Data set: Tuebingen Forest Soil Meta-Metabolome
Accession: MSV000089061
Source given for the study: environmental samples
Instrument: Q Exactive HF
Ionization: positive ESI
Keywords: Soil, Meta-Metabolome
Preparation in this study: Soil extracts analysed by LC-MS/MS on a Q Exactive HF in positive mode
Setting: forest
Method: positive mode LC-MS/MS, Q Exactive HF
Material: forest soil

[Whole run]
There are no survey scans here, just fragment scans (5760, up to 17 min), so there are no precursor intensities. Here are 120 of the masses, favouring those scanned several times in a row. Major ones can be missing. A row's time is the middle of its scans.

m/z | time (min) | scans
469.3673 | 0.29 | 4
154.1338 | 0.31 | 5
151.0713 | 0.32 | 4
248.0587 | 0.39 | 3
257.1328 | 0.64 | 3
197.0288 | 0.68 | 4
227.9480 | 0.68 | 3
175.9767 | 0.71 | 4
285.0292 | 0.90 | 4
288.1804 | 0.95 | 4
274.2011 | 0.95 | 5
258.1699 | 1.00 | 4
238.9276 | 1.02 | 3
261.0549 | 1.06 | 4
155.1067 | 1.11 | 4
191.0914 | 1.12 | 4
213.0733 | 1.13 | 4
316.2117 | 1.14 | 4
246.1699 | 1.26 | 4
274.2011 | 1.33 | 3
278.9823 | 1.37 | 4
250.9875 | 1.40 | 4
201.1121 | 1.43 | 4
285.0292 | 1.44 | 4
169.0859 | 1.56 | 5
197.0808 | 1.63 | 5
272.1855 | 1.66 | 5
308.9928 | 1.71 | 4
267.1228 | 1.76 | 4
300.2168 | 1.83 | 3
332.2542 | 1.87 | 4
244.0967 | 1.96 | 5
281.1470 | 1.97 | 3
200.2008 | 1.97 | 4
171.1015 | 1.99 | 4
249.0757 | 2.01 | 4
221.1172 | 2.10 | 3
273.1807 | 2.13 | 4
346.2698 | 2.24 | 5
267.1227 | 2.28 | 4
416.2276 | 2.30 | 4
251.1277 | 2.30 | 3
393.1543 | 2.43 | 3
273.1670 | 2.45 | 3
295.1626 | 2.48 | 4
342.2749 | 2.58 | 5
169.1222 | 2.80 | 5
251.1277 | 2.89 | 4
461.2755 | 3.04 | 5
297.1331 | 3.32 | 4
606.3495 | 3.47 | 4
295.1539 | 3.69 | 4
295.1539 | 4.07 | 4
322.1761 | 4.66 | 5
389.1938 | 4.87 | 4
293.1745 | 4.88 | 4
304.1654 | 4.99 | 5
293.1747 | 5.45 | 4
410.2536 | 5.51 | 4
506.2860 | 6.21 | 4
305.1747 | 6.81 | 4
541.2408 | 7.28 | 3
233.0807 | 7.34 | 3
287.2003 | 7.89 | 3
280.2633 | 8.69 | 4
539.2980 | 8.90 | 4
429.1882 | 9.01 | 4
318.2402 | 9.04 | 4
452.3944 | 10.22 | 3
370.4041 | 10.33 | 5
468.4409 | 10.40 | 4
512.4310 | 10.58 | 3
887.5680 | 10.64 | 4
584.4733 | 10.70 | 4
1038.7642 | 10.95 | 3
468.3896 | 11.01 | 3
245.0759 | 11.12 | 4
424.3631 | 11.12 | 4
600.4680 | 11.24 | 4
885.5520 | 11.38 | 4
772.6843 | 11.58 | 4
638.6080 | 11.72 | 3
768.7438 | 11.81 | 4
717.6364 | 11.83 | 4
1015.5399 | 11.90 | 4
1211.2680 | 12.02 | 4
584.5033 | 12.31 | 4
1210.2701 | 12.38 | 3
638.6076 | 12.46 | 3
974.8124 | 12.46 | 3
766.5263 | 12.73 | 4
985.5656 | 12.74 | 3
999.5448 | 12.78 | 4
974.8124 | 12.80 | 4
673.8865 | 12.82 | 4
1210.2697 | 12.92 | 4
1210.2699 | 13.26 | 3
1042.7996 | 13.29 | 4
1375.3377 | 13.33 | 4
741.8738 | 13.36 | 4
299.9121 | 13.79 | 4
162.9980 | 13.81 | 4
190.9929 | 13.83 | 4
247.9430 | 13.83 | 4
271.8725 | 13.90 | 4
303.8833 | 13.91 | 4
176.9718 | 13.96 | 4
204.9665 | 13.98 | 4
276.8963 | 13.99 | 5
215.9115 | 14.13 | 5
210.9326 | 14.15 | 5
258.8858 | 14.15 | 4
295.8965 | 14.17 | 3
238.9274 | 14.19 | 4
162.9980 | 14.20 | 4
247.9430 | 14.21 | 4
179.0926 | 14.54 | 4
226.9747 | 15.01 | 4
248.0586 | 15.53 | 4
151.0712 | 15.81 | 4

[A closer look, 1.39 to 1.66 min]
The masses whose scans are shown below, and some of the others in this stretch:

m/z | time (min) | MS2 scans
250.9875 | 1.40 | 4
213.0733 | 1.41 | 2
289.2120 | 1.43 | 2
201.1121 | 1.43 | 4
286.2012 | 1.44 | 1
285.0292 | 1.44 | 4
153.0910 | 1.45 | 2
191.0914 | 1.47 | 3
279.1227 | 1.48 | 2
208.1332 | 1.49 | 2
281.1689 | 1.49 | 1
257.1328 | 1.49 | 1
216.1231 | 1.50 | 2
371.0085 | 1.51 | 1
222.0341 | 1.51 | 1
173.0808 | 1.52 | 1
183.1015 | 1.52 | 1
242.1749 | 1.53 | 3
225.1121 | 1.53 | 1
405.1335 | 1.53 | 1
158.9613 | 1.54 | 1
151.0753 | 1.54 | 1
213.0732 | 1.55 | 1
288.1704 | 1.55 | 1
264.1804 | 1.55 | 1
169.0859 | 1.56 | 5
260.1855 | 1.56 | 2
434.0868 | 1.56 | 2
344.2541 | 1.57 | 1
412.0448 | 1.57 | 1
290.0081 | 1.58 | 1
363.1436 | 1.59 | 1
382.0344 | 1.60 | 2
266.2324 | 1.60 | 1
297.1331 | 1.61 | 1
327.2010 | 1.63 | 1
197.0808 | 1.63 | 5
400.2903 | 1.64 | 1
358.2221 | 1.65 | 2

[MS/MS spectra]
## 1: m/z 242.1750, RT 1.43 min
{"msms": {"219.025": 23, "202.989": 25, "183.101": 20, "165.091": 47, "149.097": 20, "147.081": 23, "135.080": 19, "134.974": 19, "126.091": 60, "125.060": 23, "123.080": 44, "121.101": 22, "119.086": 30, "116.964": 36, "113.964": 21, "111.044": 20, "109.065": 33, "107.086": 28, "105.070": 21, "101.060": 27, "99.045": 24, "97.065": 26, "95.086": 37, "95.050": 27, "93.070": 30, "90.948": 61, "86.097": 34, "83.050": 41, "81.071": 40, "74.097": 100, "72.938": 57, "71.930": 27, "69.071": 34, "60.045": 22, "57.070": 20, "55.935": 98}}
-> Composition C13H24NO3+; not identified further.
Peaks: 57.070 C4H9+ (loss of C9H15NO3) | 69.071 C5H9+ (loss of C8H15NO3) | 81.071 C6H9+ (loss of C7H15NO3) | 83.050 C5H7O+ (loss of C8H17NO2) | 93.070 C7H9+ (loss of C6H15NO3) | 95.050 C6H7O+ (loss of C7H17NO2) | 95.086 C7H11+ (loss of C6H13NO3) | 97.065 C6H9O+ (loss of C7H15NO2) | 99.045 C5H7O2+ (loss of C8H17NO) | 101.060 C5H9O2+ (loss of C8H15NO) | 105.070 C8H9+ | 107.086 C8H11+ (loss of C5H13NO3) | 109.065 C7H9O+ (loss of C6H15NO2) | 111.044 C6H7O2+ (loss of C7H17NO) | 119.086 C9H11+ | 125.060 C7H9O2+ (loss of C6H15NO) | 165.091 C10H13O2+ | 183.101 C10H15O3+ (loss of C3H9N)

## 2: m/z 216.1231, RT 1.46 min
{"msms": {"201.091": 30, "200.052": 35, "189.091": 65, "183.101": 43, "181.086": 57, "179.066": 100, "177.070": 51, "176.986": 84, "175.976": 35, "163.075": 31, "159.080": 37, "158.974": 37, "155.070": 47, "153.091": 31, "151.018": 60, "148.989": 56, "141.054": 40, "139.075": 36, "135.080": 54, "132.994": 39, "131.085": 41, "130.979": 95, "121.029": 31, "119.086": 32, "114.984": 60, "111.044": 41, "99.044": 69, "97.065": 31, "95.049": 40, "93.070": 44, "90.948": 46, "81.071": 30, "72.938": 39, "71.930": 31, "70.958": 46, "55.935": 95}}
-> Tentative composition C10H18NO4+. Some main peaks are unassigned, so the spectrum may be mixed.

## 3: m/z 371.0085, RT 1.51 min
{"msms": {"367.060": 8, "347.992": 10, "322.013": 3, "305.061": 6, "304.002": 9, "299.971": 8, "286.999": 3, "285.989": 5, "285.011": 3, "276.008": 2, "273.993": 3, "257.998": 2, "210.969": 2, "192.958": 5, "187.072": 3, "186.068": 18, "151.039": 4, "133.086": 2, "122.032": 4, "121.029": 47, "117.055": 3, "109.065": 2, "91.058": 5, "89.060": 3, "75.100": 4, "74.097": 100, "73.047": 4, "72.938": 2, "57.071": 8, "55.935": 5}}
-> Fragments with one fitting formula: 74.097 C4H12N+, 57.071 C4H9+. No formula scored well. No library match.

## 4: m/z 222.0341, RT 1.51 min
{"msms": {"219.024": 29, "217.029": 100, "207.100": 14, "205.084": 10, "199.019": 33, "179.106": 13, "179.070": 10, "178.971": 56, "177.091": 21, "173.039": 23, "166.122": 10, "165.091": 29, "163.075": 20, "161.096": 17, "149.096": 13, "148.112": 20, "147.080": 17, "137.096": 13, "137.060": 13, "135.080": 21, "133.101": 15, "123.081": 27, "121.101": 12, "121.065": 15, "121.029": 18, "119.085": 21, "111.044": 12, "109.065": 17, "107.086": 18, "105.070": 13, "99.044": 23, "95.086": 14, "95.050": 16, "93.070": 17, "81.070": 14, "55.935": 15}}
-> Fragments with one fitting formula: 95.050 C6H7O+. No formula scored well. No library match.

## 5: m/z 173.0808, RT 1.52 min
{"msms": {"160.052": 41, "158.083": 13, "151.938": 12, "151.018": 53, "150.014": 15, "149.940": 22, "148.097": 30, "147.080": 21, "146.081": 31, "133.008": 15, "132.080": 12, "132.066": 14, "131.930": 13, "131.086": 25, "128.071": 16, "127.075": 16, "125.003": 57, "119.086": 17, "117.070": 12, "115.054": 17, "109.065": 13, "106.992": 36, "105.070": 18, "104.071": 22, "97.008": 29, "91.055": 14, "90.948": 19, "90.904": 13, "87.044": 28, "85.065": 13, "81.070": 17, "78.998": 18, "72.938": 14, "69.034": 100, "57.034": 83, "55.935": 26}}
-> Composition C8H13O4+; not identified further. Some main peaks are unassigned, so the spectrum may be mixed.

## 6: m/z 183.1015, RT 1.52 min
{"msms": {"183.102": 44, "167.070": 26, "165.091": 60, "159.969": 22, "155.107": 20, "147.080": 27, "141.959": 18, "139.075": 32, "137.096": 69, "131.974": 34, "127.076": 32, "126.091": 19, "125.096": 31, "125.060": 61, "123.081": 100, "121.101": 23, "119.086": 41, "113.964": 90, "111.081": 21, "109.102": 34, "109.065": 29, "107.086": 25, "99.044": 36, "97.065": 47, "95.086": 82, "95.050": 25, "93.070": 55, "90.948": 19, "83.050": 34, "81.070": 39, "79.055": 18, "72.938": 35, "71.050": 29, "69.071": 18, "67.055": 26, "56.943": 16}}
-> Composition C10H15O3+; not identified further.
Peaks: 67.055 C5H7+ (loss of C5H8O3) | 69.071 C5H9+ (loss of C5H6O3) | 71.050 C4H7O+ (loss of C6H8O2) | 79.055 C6H7+ (loss of C4H8O3) | 81.070 C6H9+ (loss of C4H6O3) | 83.050 C5H7O+ (loss of C5H8O2) | 93.070 C7H9+ (loss of C3H6O3) | 95.050 C6H7O+ (loss of C4H8O2) | 95.086 C7H11+ (loss of C3H4O3) | 97.065 C6H9O+ (loss of C4H6O2) | 99.044 C5H7O2+ (loss of C5H8O) | 107.086 C8H11+ (loss of C2H4O3) | 109.065 C7H9O+ (loss of C3H6O2) | 109.102 C8H13+ (loss of C2H2O3) | 111.081 C7H11O+ (loss of C3H4O2) | 119.086 C9H11+ (loss of CH2O2 + H2O) | 125.060 C7H9O2+ (loss of C3H6O) | 125.096 C8H13O+ (loss of C2H2O2) | 127.076 C7H11O2+ (loss of C3H4O) | 137.096 C9H13O+ (loss of CH2O2) | 139.075 C8H11O2+ (loss of C2H4O) | 155.107 C9H15O2+ (loss of CO) | 165.091 C10H13O2+ (loss of H2O) | 167.070 C9H11O3+ (loss of CH4) | 183.102 precursor

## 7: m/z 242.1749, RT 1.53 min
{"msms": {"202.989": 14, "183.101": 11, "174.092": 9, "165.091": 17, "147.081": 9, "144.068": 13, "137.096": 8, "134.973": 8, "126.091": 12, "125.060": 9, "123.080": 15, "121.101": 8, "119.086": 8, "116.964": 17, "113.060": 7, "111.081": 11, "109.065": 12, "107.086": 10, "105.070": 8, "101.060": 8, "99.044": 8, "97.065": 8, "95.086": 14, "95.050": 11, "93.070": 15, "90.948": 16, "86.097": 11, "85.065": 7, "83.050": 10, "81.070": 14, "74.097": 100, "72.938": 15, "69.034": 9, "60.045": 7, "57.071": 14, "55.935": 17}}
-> Composition C13H24NO3+; not identified further.
Peaks: 57.071 C4H9+ (loss of C9H15NO3) | 69.034 C4H5O+ (loss of C9H19NO2) | 81.070 C6H9+ (loss of C7H15NO3) | 83.050 C5H7O+ (loss of C8H17NO2) | 85.065 C5H9O+ (loss of C8H15NO2) | 93.070 C7H9+ (loss of C6H15NO3) | 95.050 C6H7O+ (loss of C7H17NO2) | 95.086 C7H11+ (loss of C6H13NO3) | 97.065 C6H9O+ (loss of C7H15NO2) | 99.044 C5H7O2+ (loss of C8H17NO) | 101.060 C5H9O2+ (loss of C8H15NO) | 105.070 C8H9+ | 107.086 C8H11+ (loss of C5H13NO3) | 109.065 C7H9O+ (loss of C6H15NO2) | 111.081 C7H11O+ (loss of C6H13NO2) | 113.060 C6H9O2+ (loss of C7H15NO) | 119.086 C9H11+ | 125.060 C7H9O2+ (loss of C6H15NO) | 137.096 C9H13O+ (loss of C4H11NO2) | 165.091 C10H13O2+ | 183.101 C10H15O3+ (loss of C3H9N)

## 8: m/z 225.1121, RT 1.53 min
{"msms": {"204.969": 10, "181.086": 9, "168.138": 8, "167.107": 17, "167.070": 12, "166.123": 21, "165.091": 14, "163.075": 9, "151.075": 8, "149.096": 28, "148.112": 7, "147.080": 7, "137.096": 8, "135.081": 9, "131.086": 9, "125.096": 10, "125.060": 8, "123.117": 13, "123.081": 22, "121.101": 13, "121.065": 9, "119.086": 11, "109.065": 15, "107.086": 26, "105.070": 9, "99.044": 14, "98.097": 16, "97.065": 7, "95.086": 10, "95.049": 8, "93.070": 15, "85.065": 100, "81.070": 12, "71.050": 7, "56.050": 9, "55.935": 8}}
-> Composition C12H17O4+; not identified further.
Peaks: 71.050 C4H7O+ (loss of C8H10O3) | 81.070 C6H9+ (loss of C6H8O4) | 85.065 C5H9O+ (loss of C7H8O3) | 93.070 C7H9+ (loss of C5H8O4) | 95.049 C6H7O+ (loss of C6H10O3) | 95.086 C7H11+ (loss of C5H6O4) | 97.065 C6H9O+ (loss of C6H8O3) | 99.044 C5H7O2+ (loss of C7H10O2) | 105.070 C8H9+ (loss of C4H8O4) | 107.086 C8H11+ (loss of C4H6O4) | 109.065 C7H9O+ (loss of C5H8O3) | 119.086 C9H11+ (loss of C3H6O4) | 121.065 C8H9O+ (loss of C4H8O3) | 123.117 C9H15+ (loss of C3H2O4) | 125.060 C7H9O2+ (loss of C5H8O2) | 125.096 C8H13O+ (loss of C4H4O3) | 137.096 C9H13O+ (loss of C3H4O3) | 151.075 C9H11O2+ (loss of C3H6O2) | 163.075 C10H11O2+ (loss of C2H6O2) | 165.091 C10H13O2+ (loss of C2H4O2) | 167.070 C9H11O3+ (loss of C3H6O) | 167.107 C10H15O2+ (loss of C2H2O2) | 181.086 C10H13O3+ (loss of C2H4O)

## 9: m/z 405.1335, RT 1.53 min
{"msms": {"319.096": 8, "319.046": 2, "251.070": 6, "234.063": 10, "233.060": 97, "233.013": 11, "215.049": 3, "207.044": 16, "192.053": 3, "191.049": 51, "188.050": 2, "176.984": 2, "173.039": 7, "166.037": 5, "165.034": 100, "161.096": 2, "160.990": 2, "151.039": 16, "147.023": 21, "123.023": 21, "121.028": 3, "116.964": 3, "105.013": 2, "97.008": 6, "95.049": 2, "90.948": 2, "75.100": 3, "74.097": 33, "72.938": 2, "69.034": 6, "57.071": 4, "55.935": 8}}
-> Fragments with one fitting formula: 151.039 C8H7O3+, 74.097 C4H12N+, 69.034 C4H5O+. No formula scored well. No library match.

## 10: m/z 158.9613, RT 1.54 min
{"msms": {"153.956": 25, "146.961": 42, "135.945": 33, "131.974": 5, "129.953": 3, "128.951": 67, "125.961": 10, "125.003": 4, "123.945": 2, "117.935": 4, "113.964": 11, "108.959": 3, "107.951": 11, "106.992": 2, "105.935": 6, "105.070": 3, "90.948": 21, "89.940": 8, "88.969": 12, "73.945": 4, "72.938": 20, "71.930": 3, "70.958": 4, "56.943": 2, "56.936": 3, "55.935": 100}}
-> Likely salt cluster ion.

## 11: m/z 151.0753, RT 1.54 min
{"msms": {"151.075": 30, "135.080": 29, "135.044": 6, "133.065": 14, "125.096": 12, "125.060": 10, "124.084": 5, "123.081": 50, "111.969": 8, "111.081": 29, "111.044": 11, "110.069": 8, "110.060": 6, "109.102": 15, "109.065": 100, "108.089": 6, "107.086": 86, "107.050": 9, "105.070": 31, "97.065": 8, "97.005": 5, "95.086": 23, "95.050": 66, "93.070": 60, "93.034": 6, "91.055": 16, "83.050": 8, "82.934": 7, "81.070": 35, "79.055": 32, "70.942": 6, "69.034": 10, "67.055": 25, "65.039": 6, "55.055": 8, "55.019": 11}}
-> Composition C9H11O2+; not identified further.
Peaks: 55.019 C3H3O+ (loss of C6H8O) | 55.055 C4H7+ (loss of C5H4O2) | 65.039 C5H5+ (loss of C4H6O2) | 67.055 C5H7+ (loss of C4H4O2) | 69.034 C4H5O+ (loss of C5H6O) | 79.055 C6H7+ (loss of C3H4O2) | 81.070 C6H9+ (loss of C3H2O2) | 83.050 C5H7O+ (loss of C4H4O) | 91.055 C7H7+ (loss of C2H4O2) | 93.034 C6H5O+ (loss of C3H6O) | 93.070 C7H9+ (loss of C2H2O2) | 95.050 C6H7O+ (loss of C3H4O) | 95.086 C7H11+ (loss of C2O2) | 97.065 C6H9O+ (loss of C3H2O) | 105.070 C8H9+ (loss of CH2O2) | 107.050 C7H7O+ (loss of C2H4O) | 107.086 C8H11+ (loss of CO2) | 109.065 C7H9O+ (loss of C2H2O) | 111.044 C6H7O2+ (loss of C3H4) | 125.060 C7H9O2+ (loss of C2H2) | 133.065 C9H9O+ (loss of H2O) | 135.044 C8H7O2+ (loss of CH4) | 151.075 precursor

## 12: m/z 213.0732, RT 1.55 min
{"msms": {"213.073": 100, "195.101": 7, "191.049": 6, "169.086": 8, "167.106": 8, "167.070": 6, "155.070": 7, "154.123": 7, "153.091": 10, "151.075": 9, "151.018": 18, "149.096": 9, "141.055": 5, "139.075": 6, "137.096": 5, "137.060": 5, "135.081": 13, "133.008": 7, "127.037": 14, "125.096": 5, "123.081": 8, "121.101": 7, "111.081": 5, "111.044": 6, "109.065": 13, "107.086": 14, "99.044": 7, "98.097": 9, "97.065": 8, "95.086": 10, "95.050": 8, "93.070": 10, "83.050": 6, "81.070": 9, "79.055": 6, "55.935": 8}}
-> Likely formula C8H14O5 ([M+Na]+, ion C8H14NaO5+). This ion alone may not settle the call.
Peaks: 79.055 C6H7+ | 81.070 C6H9+ (loss of C2H5NaO5) | 83.050 C5H7O+ (loss of C3H7NaO4) | 93.070 C7H9+ | 95.050 C6H7O+ | 95.086 C7H11+ (loss of CH3NaO5) | 97.065 C6H9O+ (loss of C2H5NaO4) | 99.044 C5H7O2+ (loss of C3H7NaO3) | 109.065 C7H9O+ | 111.044 C6H7O2+ | 111.081 C7H11O+ (loss of CH3NaO4) | 127.037 C4H8NaO3+ (loss of C4H6O2) | 137.060 C8H9O2+ | 139.075 C8H11O2+ | 141.055 C7H9O3+ | 155.070 C8H11O3+ | 213.073 precursor

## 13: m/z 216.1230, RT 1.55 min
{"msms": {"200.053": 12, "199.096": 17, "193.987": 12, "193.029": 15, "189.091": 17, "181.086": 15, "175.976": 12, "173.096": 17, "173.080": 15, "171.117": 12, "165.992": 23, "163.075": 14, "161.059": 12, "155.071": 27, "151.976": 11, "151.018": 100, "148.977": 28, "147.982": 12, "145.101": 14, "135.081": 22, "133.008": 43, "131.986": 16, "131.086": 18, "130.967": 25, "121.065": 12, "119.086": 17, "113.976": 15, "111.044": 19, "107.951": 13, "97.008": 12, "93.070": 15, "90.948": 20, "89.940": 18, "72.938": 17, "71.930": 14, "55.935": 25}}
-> Tentative composition C10H18NO4+. Some main peaks are unassigned, so the spectrum may be mixed.

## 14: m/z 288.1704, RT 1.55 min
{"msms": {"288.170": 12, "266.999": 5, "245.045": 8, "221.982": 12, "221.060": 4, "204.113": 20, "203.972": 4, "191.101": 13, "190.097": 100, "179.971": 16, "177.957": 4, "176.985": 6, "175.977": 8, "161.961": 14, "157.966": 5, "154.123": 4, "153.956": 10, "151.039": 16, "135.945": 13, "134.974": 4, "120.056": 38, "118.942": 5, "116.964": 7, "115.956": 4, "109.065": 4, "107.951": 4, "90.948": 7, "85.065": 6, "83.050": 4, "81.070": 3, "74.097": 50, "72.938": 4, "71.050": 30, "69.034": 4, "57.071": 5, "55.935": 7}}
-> Likely formula C16H21N3O2 ([M+H]+, ion C16H22N3O2+).
Peaks: 57.071 C4H9+ | 71.050 C4H7O+ | 74.097 C4H12N+ | 85.065 C5H9O+ | 120.056 C6H6N3+ (loss of C10H16O2) | 151.039 C6H5N3O2+• | 190.097 C10H12N3O+ (loss of C6H10O) | 204.113 C11H14N3O+ (loss of C5H8O) | 288.170 precursor

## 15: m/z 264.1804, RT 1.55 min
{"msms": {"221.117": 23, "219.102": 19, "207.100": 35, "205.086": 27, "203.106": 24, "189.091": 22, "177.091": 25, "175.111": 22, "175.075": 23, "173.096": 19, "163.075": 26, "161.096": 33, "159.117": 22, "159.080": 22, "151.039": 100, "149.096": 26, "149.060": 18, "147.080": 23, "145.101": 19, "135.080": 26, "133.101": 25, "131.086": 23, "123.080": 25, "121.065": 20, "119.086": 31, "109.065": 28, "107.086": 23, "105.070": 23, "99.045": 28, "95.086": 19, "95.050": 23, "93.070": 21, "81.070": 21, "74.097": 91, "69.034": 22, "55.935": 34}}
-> Fragments with one fitting formula: 107.086 C8H11+, 95.086 C7H11+, 93.070 C7H9+, 81.070 C6H9+, 74.097 C4H12N+. No formula scored well. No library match.

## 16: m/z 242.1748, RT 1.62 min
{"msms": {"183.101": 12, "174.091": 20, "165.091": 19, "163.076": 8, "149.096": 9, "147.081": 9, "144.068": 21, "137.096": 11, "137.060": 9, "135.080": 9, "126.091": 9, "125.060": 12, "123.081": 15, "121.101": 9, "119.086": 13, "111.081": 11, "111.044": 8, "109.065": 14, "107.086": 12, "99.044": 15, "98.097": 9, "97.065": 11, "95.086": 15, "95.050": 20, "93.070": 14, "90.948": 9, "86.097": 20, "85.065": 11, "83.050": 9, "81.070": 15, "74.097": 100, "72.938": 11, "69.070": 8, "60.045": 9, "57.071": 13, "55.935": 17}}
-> Composition C13H24NO3+; not identified further.
Peaks: 57.071 C4H9+ (loss of C9H15NO3) | 69.070 C5H9+ (loss of C8H15NO3) | 81.070 C6H9+ (loss of C7H15NO3) | 83.050 C5H7O+ (loss of C8H17NO2) | 85.065 C5H9O+ (loss of C8H15NO2) | 93.070 C7H9+ (loss of C6H15NO3) | 95.050 C6H7O+ (loss of C7H17NO2) | 95.086 C7H11+ (loss of C6H13NO3) | 97.065 C6H9O+ (loss of C7H15NO2) | 99.044 C5H7O2+ (loss of C8H17NO) | 107.086 C8H11+ (loss of C5H13NO3) | 109.065 C7H9O+ (loss of C6H15NO2) | 111.044 C6H7O2+ (loss of C7H17NO) | 111.081 C7H11O+ (loss of C6H13NO2) | 119.086 C9H11+ | 125.060 C7H9O2+ (loss of C6H15NO) | 137.096 C9H13O+ (loss of C4H11NO2) | 165.091 C10H13O2+

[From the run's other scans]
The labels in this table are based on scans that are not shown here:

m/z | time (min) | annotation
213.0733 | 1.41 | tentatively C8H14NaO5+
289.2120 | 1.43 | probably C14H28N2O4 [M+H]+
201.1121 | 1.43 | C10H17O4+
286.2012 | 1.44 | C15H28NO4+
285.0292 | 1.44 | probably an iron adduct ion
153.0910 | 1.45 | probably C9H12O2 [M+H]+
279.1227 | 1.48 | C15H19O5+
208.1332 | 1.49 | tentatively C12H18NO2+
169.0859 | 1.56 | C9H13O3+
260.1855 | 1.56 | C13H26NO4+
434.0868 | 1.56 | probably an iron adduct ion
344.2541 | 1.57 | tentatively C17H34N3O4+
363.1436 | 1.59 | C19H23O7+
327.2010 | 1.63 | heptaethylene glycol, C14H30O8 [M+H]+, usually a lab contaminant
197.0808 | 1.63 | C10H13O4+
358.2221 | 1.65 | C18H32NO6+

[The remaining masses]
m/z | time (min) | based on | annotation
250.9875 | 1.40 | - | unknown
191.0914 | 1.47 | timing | probably [M+H]+ of the molecule that gives 213.0732 (C8H14O5)
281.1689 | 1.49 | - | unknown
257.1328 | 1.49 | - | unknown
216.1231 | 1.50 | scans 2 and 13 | tentatively C10H18NO4+ (the spectrum may be mixed)
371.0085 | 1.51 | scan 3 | unknown
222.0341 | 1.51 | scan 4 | unknown
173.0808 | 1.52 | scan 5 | probably C8H13O4+ (the spectrum may be mixed)
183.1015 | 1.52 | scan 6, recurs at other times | C10H15O3+ (perhaps background, or a peak's tail)
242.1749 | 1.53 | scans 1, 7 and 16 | C13H24NO3+
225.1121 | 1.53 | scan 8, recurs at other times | C12H17O4+ (perhaps background, or a peak's tail)
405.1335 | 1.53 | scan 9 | unknown
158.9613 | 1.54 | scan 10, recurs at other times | probably a salt cluster ion (perhaps background, or a peak's tail)
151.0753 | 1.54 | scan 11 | C9H11O2+
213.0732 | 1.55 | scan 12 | probably C8H14O5 [M+Na]+
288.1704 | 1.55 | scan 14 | probably C16H21N3O2 [M+H]+
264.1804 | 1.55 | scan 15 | unknown
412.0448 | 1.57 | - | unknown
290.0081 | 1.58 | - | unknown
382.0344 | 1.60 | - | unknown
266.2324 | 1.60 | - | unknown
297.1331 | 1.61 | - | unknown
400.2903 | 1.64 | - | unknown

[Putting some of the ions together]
- At 1.55 min, 2 masses probably come from one molecule, C8H14O5: 213.0732 [M+Na]+ and 191.0914 [M+H]+.